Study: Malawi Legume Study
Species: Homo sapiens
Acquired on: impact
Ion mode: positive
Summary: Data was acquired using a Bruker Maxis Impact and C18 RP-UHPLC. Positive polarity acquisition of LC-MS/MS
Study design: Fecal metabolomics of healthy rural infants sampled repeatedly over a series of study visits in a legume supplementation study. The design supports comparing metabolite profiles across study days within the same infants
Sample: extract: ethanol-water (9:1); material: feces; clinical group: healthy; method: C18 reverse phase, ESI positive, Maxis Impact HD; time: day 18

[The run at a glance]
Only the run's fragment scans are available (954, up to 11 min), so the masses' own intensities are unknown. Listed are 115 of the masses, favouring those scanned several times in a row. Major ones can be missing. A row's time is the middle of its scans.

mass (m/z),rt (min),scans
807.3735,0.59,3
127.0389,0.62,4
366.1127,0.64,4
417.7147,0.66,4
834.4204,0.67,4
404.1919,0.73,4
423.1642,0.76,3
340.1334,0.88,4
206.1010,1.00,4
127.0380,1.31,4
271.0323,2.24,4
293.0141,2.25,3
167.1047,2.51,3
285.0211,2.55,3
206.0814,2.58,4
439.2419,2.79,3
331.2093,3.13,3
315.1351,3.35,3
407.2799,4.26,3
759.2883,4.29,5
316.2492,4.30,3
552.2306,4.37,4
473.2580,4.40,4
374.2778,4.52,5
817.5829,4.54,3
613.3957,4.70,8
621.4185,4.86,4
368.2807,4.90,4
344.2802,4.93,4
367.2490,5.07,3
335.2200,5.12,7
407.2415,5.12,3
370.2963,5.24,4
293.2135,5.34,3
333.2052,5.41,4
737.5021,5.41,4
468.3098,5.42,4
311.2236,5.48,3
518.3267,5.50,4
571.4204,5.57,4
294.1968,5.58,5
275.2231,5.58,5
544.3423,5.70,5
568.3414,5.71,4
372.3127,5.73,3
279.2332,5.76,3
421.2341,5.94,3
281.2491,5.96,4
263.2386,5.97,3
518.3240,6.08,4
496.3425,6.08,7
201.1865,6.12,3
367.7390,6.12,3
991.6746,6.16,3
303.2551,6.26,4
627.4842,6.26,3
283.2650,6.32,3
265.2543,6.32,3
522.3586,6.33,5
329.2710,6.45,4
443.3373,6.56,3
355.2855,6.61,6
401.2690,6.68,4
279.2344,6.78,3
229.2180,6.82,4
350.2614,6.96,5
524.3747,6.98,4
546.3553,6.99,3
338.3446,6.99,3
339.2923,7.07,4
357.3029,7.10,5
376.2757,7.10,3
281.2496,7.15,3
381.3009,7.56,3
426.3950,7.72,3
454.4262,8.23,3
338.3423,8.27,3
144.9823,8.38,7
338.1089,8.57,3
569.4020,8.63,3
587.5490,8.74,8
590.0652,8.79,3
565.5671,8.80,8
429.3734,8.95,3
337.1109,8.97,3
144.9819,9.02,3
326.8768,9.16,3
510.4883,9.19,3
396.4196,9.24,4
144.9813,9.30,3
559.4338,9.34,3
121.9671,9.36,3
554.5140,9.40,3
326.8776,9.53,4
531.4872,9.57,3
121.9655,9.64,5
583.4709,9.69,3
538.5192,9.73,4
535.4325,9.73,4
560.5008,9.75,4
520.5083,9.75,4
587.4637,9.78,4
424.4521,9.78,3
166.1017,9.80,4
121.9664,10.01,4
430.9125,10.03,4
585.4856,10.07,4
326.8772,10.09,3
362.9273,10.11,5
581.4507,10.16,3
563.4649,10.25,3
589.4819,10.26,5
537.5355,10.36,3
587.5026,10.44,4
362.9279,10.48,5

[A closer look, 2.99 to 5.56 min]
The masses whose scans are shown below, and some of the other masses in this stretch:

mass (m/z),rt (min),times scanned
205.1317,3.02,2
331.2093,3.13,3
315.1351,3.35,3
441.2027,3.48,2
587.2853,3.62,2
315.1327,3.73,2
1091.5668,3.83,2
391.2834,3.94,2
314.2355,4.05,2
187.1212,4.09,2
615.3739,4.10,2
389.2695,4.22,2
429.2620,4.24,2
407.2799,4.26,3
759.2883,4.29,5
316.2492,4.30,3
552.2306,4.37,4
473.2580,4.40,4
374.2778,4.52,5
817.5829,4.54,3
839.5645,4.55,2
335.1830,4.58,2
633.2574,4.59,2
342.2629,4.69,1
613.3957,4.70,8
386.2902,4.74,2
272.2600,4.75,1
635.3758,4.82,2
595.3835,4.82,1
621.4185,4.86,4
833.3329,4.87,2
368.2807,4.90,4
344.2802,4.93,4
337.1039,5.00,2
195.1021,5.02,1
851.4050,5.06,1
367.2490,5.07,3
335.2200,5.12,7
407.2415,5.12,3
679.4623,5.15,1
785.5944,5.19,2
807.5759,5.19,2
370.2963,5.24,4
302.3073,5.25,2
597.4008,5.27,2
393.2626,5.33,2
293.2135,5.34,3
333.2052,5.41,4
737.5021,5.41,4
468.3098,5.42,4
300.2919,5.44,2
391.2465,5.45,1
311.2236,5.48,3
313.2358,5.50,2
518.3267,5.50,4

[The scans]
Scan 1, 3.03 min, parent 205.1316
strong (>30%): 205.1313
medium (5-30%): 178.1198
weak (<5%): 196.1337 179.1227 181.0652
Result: The ion is C10H18N2NaO+. Confidence 0.94.
Assigned peaks: m/z 178.1198 C9H17NNaO+ (loss of HCN); m/z 205.1313 precursor

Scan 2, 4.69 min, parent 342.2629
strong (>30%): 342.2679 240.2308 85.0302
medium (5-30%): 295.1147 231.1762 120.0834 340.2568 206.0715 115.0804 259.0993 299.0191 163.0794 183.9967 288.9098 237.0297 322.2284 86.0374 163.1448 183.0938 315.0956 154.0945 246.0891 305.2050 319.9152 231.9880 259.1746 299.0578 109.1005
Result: Ion formula probably C19H36NO4+. This scan alone may not settle the call.

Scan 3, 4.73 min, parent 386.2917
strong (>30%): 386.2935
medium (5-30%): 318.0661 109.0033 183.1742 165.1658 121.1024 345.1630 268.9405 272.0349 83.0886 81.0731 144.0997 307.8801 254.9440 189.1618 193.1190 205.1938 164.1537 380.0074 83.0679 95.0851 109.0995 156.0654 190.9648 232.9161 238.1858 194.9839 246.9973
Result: The ion is C21H40NO5+. This scan alone may not settle the call.

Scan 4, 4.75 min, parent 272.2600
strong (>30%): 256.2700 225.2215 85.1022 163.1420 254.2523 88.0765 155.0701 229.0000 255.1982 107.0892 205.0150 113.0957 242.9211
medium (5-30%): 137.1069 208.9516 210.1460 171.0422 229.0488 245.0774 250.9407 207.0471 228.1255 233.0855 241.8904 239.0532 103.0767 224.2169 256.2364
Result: By mass alone: 88.0765 C4H10NO+, 85.1022 C6H13+.

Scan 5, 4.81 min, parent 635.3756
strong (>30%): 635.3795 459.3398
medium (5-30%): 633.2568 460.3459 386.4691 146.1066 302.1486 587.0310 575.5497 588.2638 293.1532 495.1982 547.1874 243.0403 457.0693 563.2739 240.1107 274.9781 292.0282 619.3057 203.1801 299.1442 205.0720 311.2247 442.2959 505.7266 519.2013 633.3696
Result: Ion formula probably C33H56NaO10+. This scan alone may not settle the call.

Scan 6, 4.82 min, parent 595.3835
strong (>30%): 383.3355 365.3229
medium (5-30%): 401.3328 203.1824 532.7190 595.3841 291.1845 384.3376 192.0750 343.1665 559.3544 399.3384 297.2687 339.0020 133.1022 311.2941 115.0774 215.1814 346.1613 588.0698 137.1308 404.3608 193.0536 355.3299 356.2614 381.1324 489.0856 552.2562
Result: The ion is C33H55O9+. This scan alone may not settle the call. Confidence 0.93.
Assigned peaks: m/z 115.0774 C6H11O2+; m/z 133.1022 C10H13+; m/z 203.1824 C15H23+; m/z 215.1814 C16H23+; m/z 291.1845 C14H27O6+; m/z 311.2941 C20H39O2+; m/z 365.3229 C27H41+; m/z 383.3355 C27H43O+; m/z 401.3328 C23H45O5+ (loss of C10H10O4); m/z 595.3841 precursor

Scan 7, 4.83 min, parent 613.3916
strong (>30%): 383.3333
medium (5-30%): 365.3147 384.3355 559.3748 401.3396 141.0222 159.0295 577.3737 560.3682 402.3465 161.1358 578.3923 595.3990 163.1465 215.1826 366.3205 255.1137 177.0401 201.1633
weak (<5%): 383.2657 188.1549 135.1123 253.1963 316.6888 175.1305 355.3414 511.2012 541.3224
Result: Likely formula C33H56O10 ([M+H]+, ion C33H57O10+). Confidence 0.76. Likely class: Steroids and steroid derivatives. This scan alone may not settle the call.
Assigned peaks: m/z 159.0295 C6H7O5+; m/z 177.0401 C6H9O6+; m/z 201.1633 C15H21+; m/z 215.1826 C16H23+; m/z 253.1963 C19H25+; m/z 355.3414 C26H43+; m/z 383.2657 C18H39O8+; m/z 383.3333 C27H43O+; m/z 401.3396 C27H45O2+; m/z 577.3737 C33H53O8+ (loss of 2 H2O)
Chance of each structure for C33H56O10 [M+H]+: cholestane-3,7,12,25-tetrol-3-glucuronide, CC(CCCC(C)(C)O)C1CCC2C3C(O)CC4CC(OC5OC(C(=O)O)C(O)C(O)C5O)CCC4(C)C3CC(O)C12C: 18%; not listed: 82%

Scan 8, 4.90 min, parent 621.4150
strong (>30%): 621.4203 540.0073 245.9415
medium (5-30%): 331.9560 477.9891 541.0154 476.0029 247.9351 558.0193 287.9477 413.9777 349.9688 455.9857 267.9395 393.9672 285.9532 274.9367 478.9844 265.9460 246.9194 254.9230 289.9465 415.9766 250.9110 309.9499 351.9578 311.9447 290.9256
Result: Ion formula probably C30H62NaO11+. Another ion of the same compound would help confirm this. Some main peaks are unassigned, so the spectrum may be mixed.

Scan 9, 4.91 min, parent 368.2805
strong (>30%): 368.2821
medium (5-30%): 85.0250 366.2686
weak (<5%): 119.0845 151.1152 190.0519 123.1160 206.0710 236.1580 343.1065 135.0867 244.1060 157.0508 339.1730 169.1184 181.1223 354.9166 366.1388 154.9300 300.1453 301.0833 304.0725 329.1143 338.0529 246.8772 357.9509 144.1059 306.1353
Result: Ion formula probably C21H38NO4+.

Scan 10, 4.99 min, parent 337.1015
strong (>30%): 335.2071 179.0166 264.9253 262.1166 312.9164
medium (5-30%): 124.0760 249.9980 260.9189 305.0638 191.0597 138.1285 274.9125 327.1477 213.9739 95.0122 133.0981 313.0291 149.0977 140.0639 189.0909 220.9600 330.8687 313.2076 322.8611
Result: The ion is C18H18NaO5+. Another ion of the same compound would help confirm this.

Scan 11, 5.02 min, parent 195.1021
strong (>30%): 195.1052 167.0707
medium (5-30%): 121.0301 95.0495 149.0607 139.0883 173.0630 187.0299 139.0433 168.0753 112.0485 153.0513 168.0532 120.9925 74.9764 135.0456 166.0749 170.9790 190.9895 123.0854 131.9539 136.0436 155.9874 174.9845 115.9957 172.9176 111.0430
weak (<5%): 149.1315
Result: Neutral losses: C2H4 to 167.0707, C2H6O to 149.0607. Tentative formulas, best first: C11H15O3+, score 0.26. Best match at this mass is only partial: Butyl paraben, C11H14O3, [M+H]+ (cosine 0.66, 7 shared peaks).

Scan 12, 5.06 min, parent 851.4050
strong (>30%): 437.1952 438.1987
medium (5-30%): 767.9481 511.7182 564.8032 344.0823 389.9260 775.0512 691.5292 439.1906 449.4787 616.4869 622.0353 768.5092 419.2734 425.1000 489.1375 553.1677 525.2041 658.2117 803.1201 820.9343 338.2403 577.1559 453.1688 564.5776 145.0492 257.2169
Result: Ion formula probably C48H60NaO12+. This scan alone may not settle the call. Confidence 0.77.
Assigned peaks: m/z 577.1559 C32H26NaO9+

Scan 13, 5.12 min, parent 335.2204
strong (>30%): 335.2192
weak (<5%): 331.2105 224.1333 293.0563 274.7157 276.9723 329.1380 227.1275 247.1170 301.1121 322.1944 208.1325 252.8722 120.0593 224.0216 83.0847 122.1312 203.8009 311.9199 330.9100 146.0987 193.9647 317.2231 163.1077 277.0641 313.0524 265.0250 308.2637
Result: Ion formula probably C18H32NaO4+. This scan alone may not settle the call.

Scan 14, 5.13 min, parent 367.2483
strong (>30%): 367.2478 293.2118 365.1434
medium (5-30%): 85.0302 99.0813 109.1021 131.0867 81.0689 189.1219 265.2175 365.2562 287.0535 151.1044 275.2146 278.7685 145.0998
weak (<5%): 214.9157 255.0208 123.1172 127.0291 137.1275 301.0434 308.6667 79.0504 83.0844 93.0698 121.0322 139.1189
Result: Ion formula probably C21H35O5+. This scan alone may not settle the call. Confidence 0.76.
Assigned peaks: m/z 81.0689 C6H9+; m/z 83.0844 C6H11+; m/z 85.0302 C4H5O2+; m/z 93.0698 C7H9+; m/z 99.0813 C6H11O+; m/z 109.1021 C8H13+; m/z 123.1172 C9H15+; m/z 131.0867 C10H11+; m/z 265.2175 C17H29O2+ (loss of C4H6O3); m/z 293.2118 C18H29O3+ (loss of C3H6O2); m/z 367.2478 precursor

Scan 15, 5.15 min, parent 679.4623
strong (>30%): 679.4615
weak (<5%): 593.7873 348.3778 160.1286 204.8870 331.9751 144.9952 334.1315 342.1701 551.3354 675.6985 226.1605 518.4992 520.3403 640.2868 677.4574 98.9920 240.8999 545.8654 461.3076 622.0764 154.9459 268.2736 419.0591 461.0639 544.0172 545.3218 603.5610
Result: Ion formula probably C33H68NaO12+. Another ion of the same compound would help confirm this.

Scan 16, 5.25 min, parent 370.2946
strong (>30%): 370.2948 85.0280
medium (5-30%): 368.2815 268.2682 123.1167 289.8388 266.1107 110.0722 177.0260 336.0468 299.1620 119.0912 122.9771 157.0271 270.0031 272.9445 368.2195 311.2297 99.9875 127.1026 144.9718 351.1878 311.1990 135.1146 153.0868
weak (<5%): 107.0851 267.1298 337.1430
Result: The ion is C21H40NO4+. This scan alone may not settle the call.

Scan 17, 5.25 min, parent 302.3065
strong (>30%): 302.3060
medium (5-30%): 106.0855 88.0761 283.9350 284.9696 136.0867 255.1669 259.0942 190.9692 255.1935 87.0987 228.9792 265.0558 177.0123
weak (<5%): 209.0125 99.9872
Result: Ion formula probably C18H40NO2+.

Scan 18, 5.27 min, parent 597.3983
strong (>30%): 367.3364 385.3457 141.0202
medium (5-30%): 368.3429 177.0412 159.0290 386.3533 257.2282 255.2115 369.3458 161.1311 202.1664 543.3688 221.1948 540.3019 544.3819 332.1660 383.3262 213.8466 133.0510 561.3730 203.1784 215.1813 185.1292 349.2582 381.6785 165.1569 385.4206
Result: Ion formula probably C33H57O9+. This scan alone may not settle the call. Confidence 0.89.
Assigned peaks: m/z 133.0510 C5H9O4+; m/z 141.0202 C6H5O4+; m/z 159.0290 C6H7O5+; m/z 177.0412 C6H9O6+; m/z 203.1784 C15H23+; m/z 215.1813 C16H23+; m/z 255.2115 C19H27+; m/z 257.2282 C19H29+; m/z 349.2582 C18H37O6+; m/z 367.3364 C27H43+; m/z 385.3457 C27H45O+; m/z 543.3688 C33H51O6+ (loss of 3 H2O)

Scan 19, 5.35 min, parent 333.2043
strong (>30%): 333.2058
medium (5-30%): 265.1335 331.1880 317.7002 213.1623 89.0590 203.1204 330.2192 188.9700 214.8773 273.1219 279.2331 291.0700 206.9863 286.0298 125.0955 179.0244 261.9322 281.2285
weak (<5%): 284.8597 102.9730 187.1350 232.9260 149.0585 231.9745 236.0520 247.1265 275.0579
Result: The ion is C18H30NaO4+. Another ion of the same compound would help confirm this.

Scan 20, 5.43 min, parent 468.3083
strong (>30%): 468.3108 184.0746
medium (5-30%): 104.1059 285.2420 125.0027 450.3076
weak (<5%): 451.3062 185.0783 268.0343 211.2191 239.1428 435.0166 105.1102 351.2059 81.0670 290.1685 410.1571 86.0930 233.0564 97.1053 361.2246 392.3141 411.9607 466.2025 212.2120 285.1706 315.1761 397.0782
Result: The ion is C22H47NO7P+. Confidence 1.00. Likely class: Glycerophospholipids.
Assigned peaks: m/z 104.1059 C5H14NO+; m/z 233.0564 C9H14O5P+; m/z 285.2420 C17H33O3+ (loss of C5H14NO4P); m/z 468.3108 precursor

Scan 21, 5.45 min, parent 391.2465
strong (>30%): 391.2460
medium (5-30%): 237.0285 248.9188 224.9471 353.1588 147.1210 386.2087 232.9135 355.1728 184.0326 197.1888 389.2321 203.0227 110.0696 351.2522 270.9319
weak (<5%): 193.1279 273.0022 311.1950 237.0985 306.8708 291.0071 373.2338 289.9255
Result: Ion formula probably C23H35O5+. This scan alone may not settle the call.

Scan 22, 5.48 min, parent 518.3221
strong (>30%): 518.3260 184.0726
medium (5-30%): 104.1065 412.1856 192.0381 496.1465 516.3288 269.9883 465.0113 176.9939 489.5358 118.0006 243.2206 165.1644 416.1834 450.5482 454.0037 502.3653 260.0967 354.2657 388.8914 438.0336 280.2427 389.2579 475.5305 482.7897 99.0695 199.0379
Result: Tentatively the lipid LPC 18:3 (C26H48NO7P, [M+H]+). This scan alone may not settle the call. Confidence 0.60.
Assigned peaks: m/z 104.1065 C5H14NO+; m/z 165.1644 C12H21+; m/z 176.9939 C5H6O5P+; m/z 184.0726 C5H15NO4P+; m/z 354.2657 C20H36NO4+ (loss of C6H13O3P); m/z 518.3260 precursor

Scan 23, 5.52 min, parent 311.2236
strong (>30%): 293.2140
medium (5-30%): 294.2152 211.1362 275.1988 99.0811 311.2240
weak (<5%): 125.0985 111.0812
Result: Tentatively the lipid FA 18:3;O2 (C18H30O4, [M+H]+). Confidence 0.56.
Assigned peaks: m/z 99.0811 C6H11O+; m/z 111.0812 C7H11O+; m/z 125.0985 C8H13O+ (loss of C10H18O3); m/z 211.1362 C12H19O3+ (loss of C6H12O); m/z 293.2140 C18H29O3+ (loss of H2O); m/z 311.2240 precursor

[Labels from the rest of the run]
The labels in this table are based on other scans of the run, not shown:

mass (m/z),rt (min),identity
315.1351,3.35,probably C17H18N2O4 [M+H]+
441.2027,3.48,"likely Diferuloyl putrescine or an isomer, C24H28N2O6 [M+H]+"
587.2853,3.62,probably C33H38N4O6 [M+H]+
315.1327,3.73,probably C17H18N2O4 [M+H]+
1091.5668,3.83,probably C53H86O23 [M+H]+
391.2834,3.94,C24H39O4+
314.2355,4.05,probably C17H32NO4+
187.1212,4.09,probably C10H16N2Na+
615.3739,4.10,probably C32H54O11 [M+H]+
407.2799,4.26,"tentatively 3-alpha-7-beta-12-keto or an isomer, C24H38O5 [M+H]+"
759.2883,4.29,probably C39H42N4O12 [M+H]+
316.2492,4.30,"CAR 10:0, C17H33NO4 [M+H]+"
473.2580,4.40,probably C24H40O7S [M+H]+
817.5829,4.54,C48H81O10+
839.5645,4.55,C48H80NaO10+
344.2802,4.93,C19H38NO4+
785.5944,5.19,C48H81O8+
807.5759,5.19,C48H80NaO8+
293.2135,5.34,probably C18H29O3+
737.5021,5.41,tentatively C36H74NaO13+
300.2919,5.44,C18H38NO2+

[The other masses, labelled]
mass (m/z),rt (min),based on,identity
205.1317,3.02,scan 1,C10H18N2NaO+
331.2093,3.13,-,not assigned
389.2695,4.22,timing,probably [M+H-H2O]+ of the molecule that gives 407.2799 (tentatively 3-alpha-7-beta-12-keto or an isomer)
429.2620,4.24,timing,probably [M+Na]+ of the molecule that gives 407.2799 (tentatively 3-alpha-7-beta-12-keto or an isomer)
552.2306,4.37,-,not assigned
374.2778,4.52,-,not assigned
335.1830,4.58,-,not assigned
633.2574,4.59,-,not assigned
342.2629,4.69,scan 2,tentatively C19H36NO4+
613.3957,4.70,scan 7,probably C33H56O10 [M+H]+
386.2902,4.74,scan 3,probably C21H40NO5+
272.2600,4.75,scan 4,not assigned
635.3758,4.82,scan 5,tentatively C33H56NaO10+
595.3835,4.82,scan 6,probably C33H55O9+
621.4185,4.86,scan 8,tentatively C30H62NaO11+ (the spectrum may be mixed)
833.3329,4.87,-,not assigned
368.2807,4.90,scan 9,tentatively C21H38NO4+
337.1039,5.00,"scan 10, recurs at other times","probably C18H18NaO5+ (perhaps background, or a peak's tail)"
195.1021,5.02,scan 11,not assigned
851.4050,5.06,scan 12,tentatively C48H60NaO12+
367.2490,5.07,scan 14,tentatively C21H35O5+
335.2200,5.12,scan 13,tentatively C18H32NaO4+
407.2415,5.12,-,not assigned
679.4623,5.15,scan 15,tentatively C33H68NaO12+
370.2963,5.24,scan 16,probably C21H40NO4+
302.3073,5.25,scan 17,tentatively C18H40NO2+
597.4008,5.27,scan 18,tentatively C33H57O9+
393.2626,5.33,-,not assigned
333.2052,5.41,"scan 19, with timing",probably [M+Na]+ of the molecule that gives 311.2236 (tentatively FA 18:3;O2)
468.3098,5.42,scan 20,C22H47NO7P+
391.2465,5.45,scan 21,tentatively C23H35O5+
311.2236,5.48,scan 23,"tentatively FA 18:3;O2, C18H30O4 [M+H]+"
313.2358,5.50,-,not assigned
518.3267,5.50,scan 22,"tentatively LPC 18:3, C26H48NO7P [M+H]+"

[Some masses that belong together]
- At 4.26 min, 3 masses probably come from one molecule, tentatively 3-alpha-7-beta-12-keto or an isomer (C24H38O5): 407.2799 [M+H]+, 429.2620 [M+Na]+ and 389.2695 [M+H-H2O]+.
- At 5.48 min, 2 masses probably come from one molecule, tentatively FA 18:3;O2 (C18H30O4): 311.2236 [M+H]+ and 333.2052 [M+Na]+.